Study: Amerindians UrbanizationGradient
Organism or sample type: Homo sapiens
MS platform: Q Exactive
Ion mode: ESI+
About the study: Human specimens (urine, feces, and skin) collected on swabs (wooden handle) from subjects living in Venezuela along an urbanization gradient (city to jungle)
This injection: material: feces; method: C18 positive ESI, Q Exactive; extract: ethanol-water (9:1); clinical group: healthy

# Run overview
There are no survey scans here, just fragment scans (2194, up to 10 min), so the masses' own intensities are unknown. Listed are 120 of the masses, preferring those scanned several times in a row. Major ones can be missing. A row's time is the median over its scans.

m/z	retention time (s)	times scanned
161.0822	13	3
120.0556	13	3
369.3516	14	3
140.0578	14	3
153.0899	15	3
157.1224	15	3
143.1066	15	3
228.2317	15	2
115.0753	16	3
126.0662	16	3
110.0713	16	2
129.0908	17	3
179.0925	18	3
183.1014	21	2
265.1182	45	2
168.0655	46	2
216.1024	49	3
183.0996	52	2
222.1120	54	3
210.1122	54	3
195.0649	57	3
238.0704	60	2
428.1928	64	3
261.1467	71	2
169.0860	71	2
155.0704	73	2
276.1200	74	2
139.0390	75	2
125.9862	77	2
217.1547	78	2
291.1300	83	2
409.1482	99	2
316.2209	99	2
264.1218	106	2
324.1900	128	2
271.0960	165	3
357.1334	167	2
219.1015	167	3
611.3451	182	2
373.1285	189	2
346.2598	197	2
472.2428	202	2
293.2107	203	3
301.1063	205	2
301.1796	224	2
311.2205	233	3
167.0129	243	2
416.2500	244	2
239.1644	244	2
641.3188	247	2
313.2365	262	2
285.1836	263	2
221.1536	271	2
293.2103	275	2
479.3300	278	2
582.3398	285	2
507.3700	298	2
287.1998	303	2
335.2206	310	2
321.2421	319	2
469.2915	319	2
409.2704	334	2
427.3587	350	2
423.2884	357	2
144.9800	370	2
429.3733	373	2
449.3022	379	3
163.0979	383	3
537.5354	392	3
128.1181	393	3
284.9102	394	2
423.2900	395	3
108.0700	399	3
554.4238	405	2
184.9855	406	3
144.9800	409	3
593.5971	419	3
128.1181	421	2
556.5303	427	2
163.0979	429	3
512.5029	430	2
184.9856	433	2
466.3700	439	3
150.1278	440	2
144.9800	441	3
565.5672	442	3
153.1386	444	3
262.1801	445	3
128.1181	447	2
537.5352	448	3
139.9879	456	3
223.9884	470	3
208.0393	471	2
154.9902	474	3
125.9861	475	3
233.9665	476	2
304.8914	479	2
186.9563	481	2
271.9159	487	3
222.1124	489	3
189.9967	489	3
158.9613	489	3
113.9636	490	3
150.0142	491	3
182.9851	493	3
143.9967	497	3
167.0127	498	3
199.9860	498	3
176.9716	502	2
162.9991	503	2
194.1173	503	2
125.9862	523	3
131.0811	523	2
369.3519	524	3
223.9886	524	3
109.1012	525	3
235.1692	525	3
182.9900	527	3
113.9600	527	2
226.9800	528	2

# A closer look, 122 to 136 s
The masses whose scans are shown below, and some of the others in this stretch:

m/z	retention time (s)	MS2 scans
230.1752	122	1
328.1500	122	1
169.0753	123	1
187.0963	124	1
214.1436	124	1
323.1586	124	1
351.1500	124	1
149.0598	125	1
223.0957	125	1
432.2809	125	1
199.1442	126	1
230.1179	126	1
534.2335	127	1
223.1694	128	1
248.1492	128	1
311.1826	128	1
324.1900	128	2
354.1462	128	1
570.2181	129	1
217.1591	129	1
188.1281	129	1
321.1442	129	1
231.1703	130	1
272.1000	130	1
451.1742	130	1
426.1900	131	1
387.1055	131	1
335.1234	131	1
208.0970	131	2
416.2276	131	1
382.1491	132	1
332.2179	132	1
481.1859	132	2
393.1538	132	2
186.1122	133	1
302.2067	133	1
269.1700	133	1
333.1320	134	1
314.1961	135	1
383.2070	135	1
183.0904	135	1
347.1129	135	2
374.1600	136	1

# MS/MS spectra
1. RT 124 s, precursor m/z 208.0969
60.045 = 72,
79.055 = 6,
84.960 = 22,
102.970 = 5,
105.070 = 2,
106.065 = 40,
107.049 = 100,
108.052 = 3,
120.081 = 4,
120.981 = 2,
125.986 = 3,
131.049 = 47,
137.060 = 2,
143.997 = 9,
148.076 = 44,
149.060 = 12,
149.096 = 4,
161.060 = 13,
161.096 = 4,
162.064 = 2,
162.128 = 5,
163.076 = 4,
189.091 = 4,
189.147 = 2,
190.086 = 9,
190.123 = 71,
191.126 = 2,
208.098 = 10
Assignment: Tentatively 3-acetamido-3-phenylpropanoic acid, CC(=O)NC(CC(=O)O)c1ccccc1 (C11H13NO3, [M+H]+). Estimated probability 0.62.
Chance of each structure for C11H13NO3 [M+H]+: 0.62 3-acetamido-3-phenylpropanoic acid, CC(=O)NC(CC(=O)O)c1ccccc1 | 0.38 something else
Assigned peaks: 60.045 C2H6NO+ | 79.055 C6H7+ | 106.065 C7H8N+ | 107.049 C7H7O+ | 131.049 C9H7O+ (loss of C2H7NO2) | 148.076 C9H10NO+ (loss of C2H4O2) | 149.060 C9H9O2+ (loss of C2H5NO) | 149.096 C10H13O+ (loss of CHNO2) | 161.060 C10H9O2+ (loss of CH5NO) | 190.086 C11H12NO2+ (loss of H2O) | 208.098 C11H14NO3+ (precursor)

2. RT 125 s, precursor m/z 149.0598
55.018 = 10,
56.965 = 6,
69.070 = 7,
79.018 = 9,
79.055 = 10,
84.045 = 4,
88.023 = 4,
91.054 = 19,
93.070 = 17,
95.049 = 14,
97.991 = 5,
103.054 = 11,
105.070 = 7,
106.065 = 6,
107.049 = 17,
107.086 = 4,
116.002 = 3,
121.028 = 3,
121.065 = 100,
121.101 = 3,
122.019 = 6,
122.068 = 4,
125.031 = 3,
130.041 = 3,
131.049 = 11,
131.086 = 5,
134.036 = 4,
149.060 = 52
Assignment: Composition C9H9O2+; not identified further. Estimated probability 1.00.
Assigned peaks: 55.018 C3H3O+ (loss of C6H6O) | 79.018 C5H3O+ (loss of C4H6O) | 79.055 C6H7+ (loss of C3H2O2) | 91.054 C7H7+ (loss of C2H2O2) | 93.070 C7H9+ (loss of C2O2) | 95.049 C6H7O+ (loss of C3H2O) | 103.054 C8H7+ (loss of CH2O2) | 105.070 C8H9+ (loss of CO2) | 107.049 C7H7O+ (loss of C2H2O) | 121.065 C8H9O+ (loss of CO) | 131.049 C9H7O+ (loss of H2O) | 149.060 C9H9O2+ (precursor)

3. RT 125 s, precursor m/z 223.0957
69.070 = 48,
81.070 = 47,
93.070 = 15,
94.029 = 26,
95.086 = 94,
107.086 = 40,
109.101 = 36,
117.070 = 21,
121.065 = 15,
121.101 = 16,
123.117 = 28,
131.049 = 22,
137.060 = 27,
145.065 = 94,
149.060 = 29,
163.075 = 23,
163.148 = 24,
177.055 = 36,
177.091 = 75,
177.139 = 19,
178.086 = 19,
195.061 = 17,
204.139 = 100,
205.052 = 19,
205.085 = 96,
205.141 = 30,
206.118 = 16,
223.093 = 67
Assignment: Losses from the precursor: H2O to 205.085, CH2O2 to 177.091, C2H6O to 177.055, C2H4O2 to 163.075. Small ions: 123.117 C9H15+, 121.065 C8H9O+, 117.070 C9H9+, 109.101 C8H13+, 107.086 C8H11+, 95.086 C7H11+, 93.070 C7H9+, 81.070 C6H9+, 69.070 C5H9+.

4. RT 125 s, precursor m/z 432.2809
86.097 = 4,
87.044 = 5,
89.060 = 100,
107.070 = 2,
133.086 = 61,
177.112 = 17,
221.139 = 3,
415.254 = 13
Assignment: [M+NH4]+ of C18H38O10, probably Nonaethylene glycol, OCCOCCOCCOCCOCCOCCOCCOCCOCCO. Estimated probability 0.88. Class: Organooxygen compounds.
Chance of each structure for C18H38O10 [M+NH4]+: 0.88 Nonaethylene glycol, OCCOCCOCCOCCOCCOCCOCCOCCOCCO | 0.12 something else
Assigned peaks: 87.044 C4H7O2+ | 89.060 C4H9O2+ from *CCOCCO | 133.086 C6H13O3+ from *CCOCCOCCO | 177.112 C8H17O4+ from *CCOCCOCCOCCO | 415.254 C18H39O10+ (loss of NH3)

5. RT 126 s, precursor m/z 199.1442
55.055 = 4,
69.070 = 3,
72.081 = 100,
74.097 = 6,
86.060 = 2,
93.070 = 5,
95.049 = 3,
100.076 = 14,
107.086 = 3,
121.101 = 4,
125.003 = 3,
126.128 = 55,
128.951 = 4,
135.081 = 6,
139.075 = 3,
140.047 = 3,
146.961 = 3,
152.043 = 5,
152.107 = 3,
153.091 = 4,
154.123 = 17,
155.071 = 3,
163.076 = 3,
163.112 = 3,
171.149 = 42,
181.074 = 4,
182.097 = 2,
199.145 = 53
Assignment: Composition C10H19N2O2+; not identified further. Estimated probability 1.00. Class: Carboxylic acids and derivatives.
Assigned peaks: 72.081 C4H10N+ | 74.097 C4H12N+ | 93.070 C7H9+ | 100.076 C5H10NO+ (loss of C5H9NO) | 126.128 C8H16N+ (loss of C2H3NO2) | 135.081 C9H11O+ | 154.123 C9H16NO+ (loss of CH3NO) | 171.149 C9H19N2O+ (loss of CO) | 199.145 C10H19N2O2+ (precursor)

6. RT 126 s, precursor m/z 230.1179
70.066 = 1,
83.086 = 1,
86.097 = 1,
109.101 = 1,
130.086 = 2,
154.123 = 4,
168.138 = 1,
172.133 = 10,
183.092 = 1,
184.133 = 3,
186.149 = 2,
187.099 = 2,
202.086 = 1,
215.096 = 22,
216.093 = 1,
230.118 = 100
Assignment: Ion formula probably C14H16NO2+.

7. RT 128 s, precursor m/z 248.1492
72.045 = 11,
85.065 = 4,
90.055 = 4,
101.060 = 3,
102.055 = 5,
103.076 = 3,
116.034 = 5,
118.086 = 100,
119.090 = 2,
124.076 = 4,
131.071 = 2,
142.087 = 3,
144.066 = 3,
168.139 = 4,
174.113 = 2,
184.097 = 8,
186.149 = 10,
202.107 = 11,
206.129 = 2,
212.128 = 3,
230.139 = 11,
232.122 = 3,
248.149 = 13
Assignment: [M+H]+ of C11H21NO5, probably CCOC(=O)CCNC(=O)C(O)C(C)(C)CO. Estimated probability 0.74. Class: Carboxylic acids and derivatives.
Chance of each structure for C11H21NO5 [M+H]+: 0.74 CCOC(=O)CCNC(=O)C(O)C(C)(C)CO | 0.26 something else
Assigned peaks: 72.045 C3H6NO+ | 90.055 C3H8NO2+ | 102.055 C4H8NO2+ | 116.034 C4H6NO3+ | 118.086 C5H12NO2+ from *NCCC(=O)OCC | 124.076 C7H10NO+ | 168.139 C10H18NO+ (loss of CH4O4) | 184.097 C9H14NO3+ | 186.149 C10H20NO2+ (loss of CH2O3) | 202.107 C9H16NO4+ (loss of C2H6O) | 230.139 C11H20NO4+ (loss of H2O) | 248.149 C11H22NO5+ (precursor)

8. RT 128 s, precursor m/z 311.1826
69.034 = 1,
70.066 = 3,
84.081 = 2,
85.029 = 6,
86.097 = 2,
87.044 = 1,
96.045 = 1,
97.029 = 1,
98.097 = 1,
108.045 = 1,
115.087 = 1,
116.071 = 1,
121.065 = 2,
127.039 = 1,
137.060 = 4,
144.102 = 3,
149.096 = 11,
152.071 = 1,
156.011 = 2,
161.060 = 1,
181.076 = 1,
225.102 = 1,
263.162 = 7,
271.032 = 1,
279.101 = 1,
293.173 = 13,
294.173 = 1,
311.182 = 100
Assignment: Losses from the precursor: H2O to 293.173. Formula candidates: C13H23N6O3+ 0.84. The first would be C13H22N6O3 as [M+H]+. Under C13H23N6O3+: fragment formulas: 293.173 C13H21N6O2+, 263.162 C12H19N6O+, 152.071 C8H10NO2+, 144.102 C7H14NO2+, 137.060 C8H9O2+, 127.039 C6H7O3+, 121.065 C8H9O+, 116.071 C5H10NO2+, 115.087 C5H11N2O+, 108.045 C6H6NO+, 98.097 C6H12N+, 97.029 C5H5O2+, 96.045 C5H6NO+, 87.044 C4H7O2+, 86.097 C5H12N+, 85.029 C4H5O2+, 84.081 C5H10N+, 70.066 C4H8N+, 69.034 C4H5O+.

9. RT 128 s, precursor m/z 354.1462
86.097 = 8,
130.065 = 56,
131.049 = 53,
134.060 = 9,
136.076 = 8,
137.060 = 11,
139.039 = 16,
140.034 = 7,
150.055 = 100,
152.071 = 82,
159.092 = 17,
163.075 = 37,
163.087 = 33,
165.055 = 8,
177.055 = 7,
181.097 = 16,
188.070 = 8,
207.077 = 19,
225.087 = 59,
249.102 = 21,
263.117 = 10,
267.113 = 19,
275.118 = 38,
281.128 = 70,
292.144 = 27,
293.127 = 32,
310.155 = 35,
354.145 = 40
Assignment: Ion C19H20N3O4+, likely [M+H]+ of C19H19N3O4; structure open. Estimated probability 0.85.
Chance of each structure for C19H19N3O4 [M+H]+: 0.46 Cc1ncc(CO)c(C2NC(C(=O)O)Cc3c2[nH]c2ccccc32)c1O | 0.09 Cc1ncc(CO)c(C=NC(Cc2c[nH]c3ccccc23)C(=O)O)c1O | 0.03 O=C(O)C1=CC(=CC=NC(Cc2c[nH]c3ccccc23)C(=O)O)CCN1 | 0.42 something else
Assigned peaks: 86.097 C5H12N+ | 130.065 C9H8N+ | 131.049 C9H7O+ | 134.060 C8H8NO+ | 136.076 C8H10NO+ | 137.060 C8H9O2+ | 139.039 C7H7O3+ | 140.034 C6H6NO3+ | 150.055 C8H8NO2+ | 152.071 C8H10NO2+ | 159.092 C10H11N2+ | 163.075 C10H11O2+ | 163.087 C9H11N2O+ | 165.055 C9H9O3+ | 177.055 C10H9O3+ | 181.097 C9H13N2O2+ | 188.070 C11H10NO2+ | 207.077 C10H11N2O3+ | 225.087 C10H13N2O4+ | 249.102 C16H13N2O+ | 263.117 C17H15N2O+ (loss of C2H5NO3) | 267.113 C16H15N2O2+ (loss of C3H5NO2) | 275.118 C18H15N2O+ (loss of CH5NO3) | 281.128 C17H17N2O2+ (loss of C2H3NO2) | 292.144 C18H18N3O+ (loss of CH2O3) | 293.127 C18H17N2O2+ (loss of CH3NO2) | 310.155 C18H20N3O2+ (loss of CO2) | 354.145 C19H20N3O4+ (precursor)

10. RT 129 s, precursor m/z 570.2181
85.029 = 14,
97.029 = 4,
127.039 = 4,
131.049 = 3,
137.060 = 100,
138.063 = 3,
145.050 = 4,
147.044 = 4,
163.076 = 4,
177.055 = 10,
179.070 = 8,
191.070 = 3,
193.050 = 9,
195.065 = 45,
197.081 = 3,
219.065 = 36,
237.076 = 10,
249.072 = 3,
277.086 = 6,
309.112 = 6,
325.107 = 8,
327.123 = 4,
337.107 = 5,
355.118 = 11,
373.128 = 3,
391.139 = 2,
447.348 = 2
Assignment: Ion C26H36NO13+, likely [M+NH4]+ of C26H32O13; structure open. Estimated probability 0.99. Class: Lignan glycosides.
Assigned peaks: 85.029 C4H5O2+ | 97.029 C5H5O2+ | 137.060 C8H9O2+ | 145.050 C6H9O4+ | 177.055 C10H9O3+ | 179.070 C10H11O3+ | 193.050 C10H9O4+ | 195.065 C10H11O4+ | 219.065 C12H11O4+ | 237.076 C12H13O5+ | 277.086 C18H13O3+ | 309.112 C19H17O4+

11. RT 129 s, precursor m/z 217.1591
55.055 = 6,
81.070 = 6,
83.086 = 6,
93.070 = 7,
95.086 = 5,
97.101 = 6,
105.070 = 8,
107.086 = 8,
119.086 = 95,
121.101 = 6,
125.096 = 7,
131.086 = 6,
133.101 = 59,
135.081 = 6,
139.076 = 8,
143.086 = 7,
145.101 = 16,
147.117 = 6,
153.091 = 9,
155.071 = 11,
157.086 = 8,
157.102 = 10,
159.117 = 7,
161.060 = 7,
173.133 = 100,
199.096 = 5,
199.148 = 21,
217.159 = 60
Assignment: Composition C15H21O+; not identified further. Estimated probability 1.00.
Assigned peaks: 55.055 C4H7+ | 81.070 C6H9+ | 83.086 C6H11+ | 93.070 C7H9+ | 95.086 C7H11+ | 97.101 C7H13+ | 105.070 C8H9+ | 107.086 C8H11+ | 119.086 C9H11+ (loss of C6H10O) | 125.096 C8H13O+ (loss of C7H8) | 131.086 C10H11+ (loss of C5H10O) | 133.101 C10H13+ (loss of C5H8O) | 135.081 C9H11O+ (loss of C6H10) | 143.086 C11H11+ (loss of C4H10O) | 145.101 C11H13+ (loss of C4H8O) | 147.117 C11H15+ (loss of C4H6O) | 157.102 C12H13+ (loss of C3H8O) | 159.117 C12H15+ (loss of C3H6O) | 173.133 C13H17+ (loss of C2H4O) | 199.148 C15H19+ (loss of H2O) | 217.159 C15H21O+ (precursor)

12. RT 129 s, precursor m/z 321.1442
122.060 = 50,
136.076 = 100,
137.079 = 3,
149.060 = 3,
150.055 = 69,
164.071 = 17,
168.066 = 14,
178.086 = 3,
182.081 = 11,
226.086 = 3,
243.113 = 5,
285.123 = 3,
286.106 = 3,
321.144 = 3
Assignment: Ion formula probably C16H21N2O5+. This spectrum alone may not be enough to confirm it. Estimated probability 0.67.
Assigned peaks: 122.060 C7H8NO+ | 136.076 C8H10NO+ | 150.055 C8H8NO2+ | 164.071 C9H10NO2+ | 168.066 C8H10NO3+ | 182.081 C9H12NO3+ | 243.113 C14H15N2O2+ (loss of C2H6O3) | 321.144 C16H21N2O5+ (precursor)

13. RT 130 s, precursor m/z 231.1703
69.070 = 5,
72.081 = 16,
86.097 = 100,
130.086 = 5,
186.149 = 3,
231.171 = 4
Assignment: [M+H]+ of C11H22N2O3; a weak lead is H-Ile-Val-OH, CCC(C)C(N)C(=O)NC(C(=O)O)C(C)C or something close to it. Estimated probability 0.52. Class: Carboxylic acids and derivatives.
Assigned peaks: 69.070 C5H9+ | 72.081 C4H10N+ | 86.097 C5H12N+ | 130.086 C6H12NO2+ | 231.171 C11H23N2O3+ (precursor)

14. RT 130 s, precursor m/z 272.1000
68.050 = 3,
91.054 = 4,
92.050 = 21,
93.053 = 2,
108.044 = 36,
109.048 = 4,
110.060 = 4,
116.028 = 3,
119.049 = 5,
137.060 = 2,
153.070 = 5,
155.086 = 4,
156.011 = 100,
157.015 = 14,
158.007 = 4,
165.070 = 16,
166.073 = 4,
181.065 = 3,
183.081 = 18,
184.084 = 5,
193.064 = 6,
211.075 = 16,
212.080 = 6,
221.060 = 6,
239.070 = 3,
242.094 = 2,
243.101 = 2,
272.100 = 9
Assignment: Ion formula probably C16H15O4+. The selected precursor is its M+1 isotope peak.

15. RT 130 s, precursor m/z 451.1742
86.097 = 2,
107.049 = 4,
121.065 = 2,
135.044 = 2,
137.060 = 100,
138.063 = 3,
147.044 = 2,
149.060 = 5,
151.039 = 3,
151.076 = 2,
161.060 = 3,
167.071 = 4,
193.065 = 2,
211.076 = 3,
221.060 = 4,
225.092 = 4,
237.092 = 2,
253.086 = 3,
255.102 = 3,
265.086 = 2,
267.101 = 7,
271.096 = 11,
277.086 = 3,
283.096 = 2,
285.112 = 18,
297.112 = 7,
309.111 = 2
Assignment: Ion C26H27O7+, likely [M+H]+ of C26H26O7; structure open. Estimated probability 0.84.
Chance of each structure for C26H26O7 [M+H]+: 0.50 COc1cc(C2Oc3cc(OCCO)c4c(c3CC2O)CCc2cc(O)ccc2-4)ccc1O | 0.50 something else
Assigned peaks: 137.060 C8H9O2+ | 149.060 C9H9O2+ | 267.101 C17H15O3+ | 271.096 C16H15O4+ | 285.112 C17H17O4+ | 297.112 C18H17O4+

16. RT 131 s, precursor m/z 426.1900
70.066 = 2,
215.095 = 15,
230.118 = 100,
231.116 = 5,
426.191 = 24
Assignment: Formula candidates: C24H28NO6+ 0.67. The first would be C24H27NO6 as [M+H]+. Under C24H28NO6+: fragment formulas: 231.116 C18H15+, 230.118 C14H16NO2+.

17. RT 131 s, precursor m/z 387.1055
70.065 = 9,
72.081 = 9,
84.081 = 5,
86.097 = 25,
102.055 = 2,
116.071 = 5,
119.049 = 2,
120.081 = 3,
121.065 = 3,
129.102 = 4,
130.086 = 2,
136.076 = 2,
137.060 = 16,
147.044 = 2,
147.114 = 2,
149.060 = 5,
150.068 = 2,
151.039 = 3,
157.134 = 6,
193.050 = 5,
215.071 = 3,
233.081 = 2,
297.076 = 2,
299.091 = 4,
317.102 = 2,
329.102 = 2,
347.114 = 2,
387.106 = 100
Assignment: Small ions: 157.134 C8H17N2O+, 120.081 C8H10N+, 116.071 C5H10NO2+, 102.055 C4H8NO2+, 86.097 C5H12N+, 84.081 C5H10N+, 72.081 C4H10N+, 70.065 C4H8N+.

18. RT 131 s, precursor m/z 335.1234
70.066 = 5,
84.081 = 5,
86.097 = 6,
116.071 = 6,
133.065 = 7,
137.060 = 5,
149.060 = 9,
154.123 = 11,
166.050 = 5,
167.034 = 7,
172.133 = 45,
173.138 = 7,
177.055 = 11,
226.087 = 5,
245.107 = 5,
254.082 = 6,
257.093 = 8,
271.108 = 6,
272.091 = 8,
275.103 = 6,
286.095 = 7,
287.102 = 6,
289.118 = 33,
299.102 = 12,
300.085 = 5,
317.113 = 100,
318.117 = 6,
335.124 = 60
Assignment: Ion C16H19N2O6+, likely [M+H]+ of C16H18N2O6; structure open. Estimated probability 0.78.
Assigned peaks: 70.066 C4H8N+ | 84.081 C5H10N+ | 86.097 C5H12N+ | 116.071 C5H10NO2+ | 133.065 C9H9O+ | 137.060 C8H9O2+ | 149.060 C9H9O2+ | 166.050 C8H8NO3+ | 167.034 C8H7O4+ | 177.055 C10H9O3+ | 226.087 C14H12NO2+ | 254.082 C15H12NO3+ | 257.093 C14H13N2O3+ (loss of C2H6O3) | 271.108 C15H15N2O3+ (loss of CH2O2 + H2O) | 272.091 C15H14NO4+ (loss of CH5NO2) | 275.103 C14H15N2O4+ (loss of C2H4O2) | 287.102 C15H15N2O4+ (loss of CH4O2) | 289.118 C15H17N2O4+ (loss of CH2O2) | 299.102 C16H15N2O4+ (loss of 2 H2O) | 317.113 C16H17N2O5+ (loss of H2O) | 335.124 C16H19N2O6+ (precursor)

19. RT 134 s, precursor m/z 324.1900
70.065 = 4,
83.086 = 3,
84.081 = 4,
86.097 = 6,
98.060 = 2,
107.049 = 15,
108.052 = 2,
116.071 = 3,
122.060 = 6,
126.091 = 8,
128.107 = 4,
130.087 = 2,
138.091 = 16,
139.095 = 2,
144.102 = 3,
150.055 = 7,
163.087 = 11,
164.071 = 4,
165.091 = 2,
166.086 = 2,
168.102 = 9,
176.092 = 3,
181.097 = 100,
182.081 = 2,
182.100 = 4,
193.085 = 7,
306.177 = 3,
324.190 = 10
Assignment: Ion C14H27N3NaO4+, likely [M+Na]+ of C14H27N3O4; structure open. Another ion of the same compound would help confirm this. Estimated probability 0.87.
Assigned peaks: 84.081 C5H10N+ | 86.097 C5H12N+ | 107.049 C7H7O+ | 122.060 C7H8NO+ | 126.091 C7H12NO+ | 128.107 C7H14NO+ | 138.091 C8H12NO+ | 150.055 C8H8NO2+ | 163.087 C9H11N2O+ | 164.071 C9H10NO2+ | 168.102 C9H14NO2+ | 181.097 C9H13N2O2+ | 193.085 C11H13O3+ | 324.190 C14H27N3NaO4+ (precursor)

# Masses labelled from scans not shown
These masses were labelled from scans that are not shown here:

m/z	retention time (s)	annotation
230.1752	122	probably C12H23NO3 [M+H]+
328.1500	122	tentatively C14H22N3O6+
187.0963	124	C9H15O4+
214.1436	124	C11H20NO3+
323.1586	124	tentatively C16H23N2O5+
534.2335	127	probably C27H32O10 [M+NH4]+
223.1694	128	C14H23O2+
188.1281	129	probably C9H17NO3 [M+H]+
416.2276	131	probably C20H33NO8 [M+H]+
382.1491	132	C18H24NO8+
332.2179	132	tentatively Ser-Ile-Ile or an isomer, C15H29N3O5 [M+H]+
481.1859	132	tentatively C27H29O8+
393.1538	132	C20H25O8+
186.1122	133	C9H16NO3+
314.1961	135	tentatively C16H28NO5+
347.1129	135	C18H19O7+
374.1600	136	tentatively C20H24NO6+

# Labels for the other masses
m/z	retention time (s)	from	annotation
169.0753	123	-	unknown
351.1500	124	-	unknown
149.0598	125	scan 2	C9H9O2+
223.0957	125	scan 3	unknown
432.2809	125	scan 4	likely Nonaethylene glycol, C18H38O10 [M+NH4]+, usually a lab contaminant
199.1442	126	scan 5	C10H19N2O2+
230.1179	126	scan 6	tentatively C14H16NO2+
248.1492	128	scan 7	likely CCOC(=O)CCNC(=O)C(O)C(C)(C)CO, C11H21NO5 [M+H]+
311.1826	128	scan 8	unknown
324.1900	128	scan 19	probably C14H27N3O4 [M+Na]+
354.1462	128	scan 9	probably C19H19N3O4 [M+H]+
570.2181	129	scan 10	probably C26H32O13 [M+NH4]+
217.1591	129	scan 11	C15H21O+
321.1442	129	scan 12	tentatively C16H21N2O5+
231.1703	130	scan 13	tentatively H-Ile-Val-OH or an isomer, C11H22N2O3 [M+H]+
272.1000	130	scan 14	perhaps an isotope peak of C16H15O4+
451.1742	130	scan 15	probably C26H26O7 [M+H]+
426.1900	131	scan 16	unknown
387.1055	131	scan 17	unknown
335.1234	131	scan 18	probably C16H18N2O6 [M+H]+
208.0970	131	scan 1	tentatively 3-acetamido-3-phenylpropanoic acid, C11H13NO3 [M+H]+
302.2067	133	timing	probably [M+H]+ of the molecule that gives 324.1900 (C14H27N3O4)
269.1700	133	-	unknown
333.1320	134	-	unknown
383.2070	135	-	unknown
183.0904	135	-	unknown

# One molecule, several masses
- At 128 s, 2 masses probably come from one molecule, C14H27N3O4: 324.1900 [M+Na]+ and 302.2067 [M+H]+.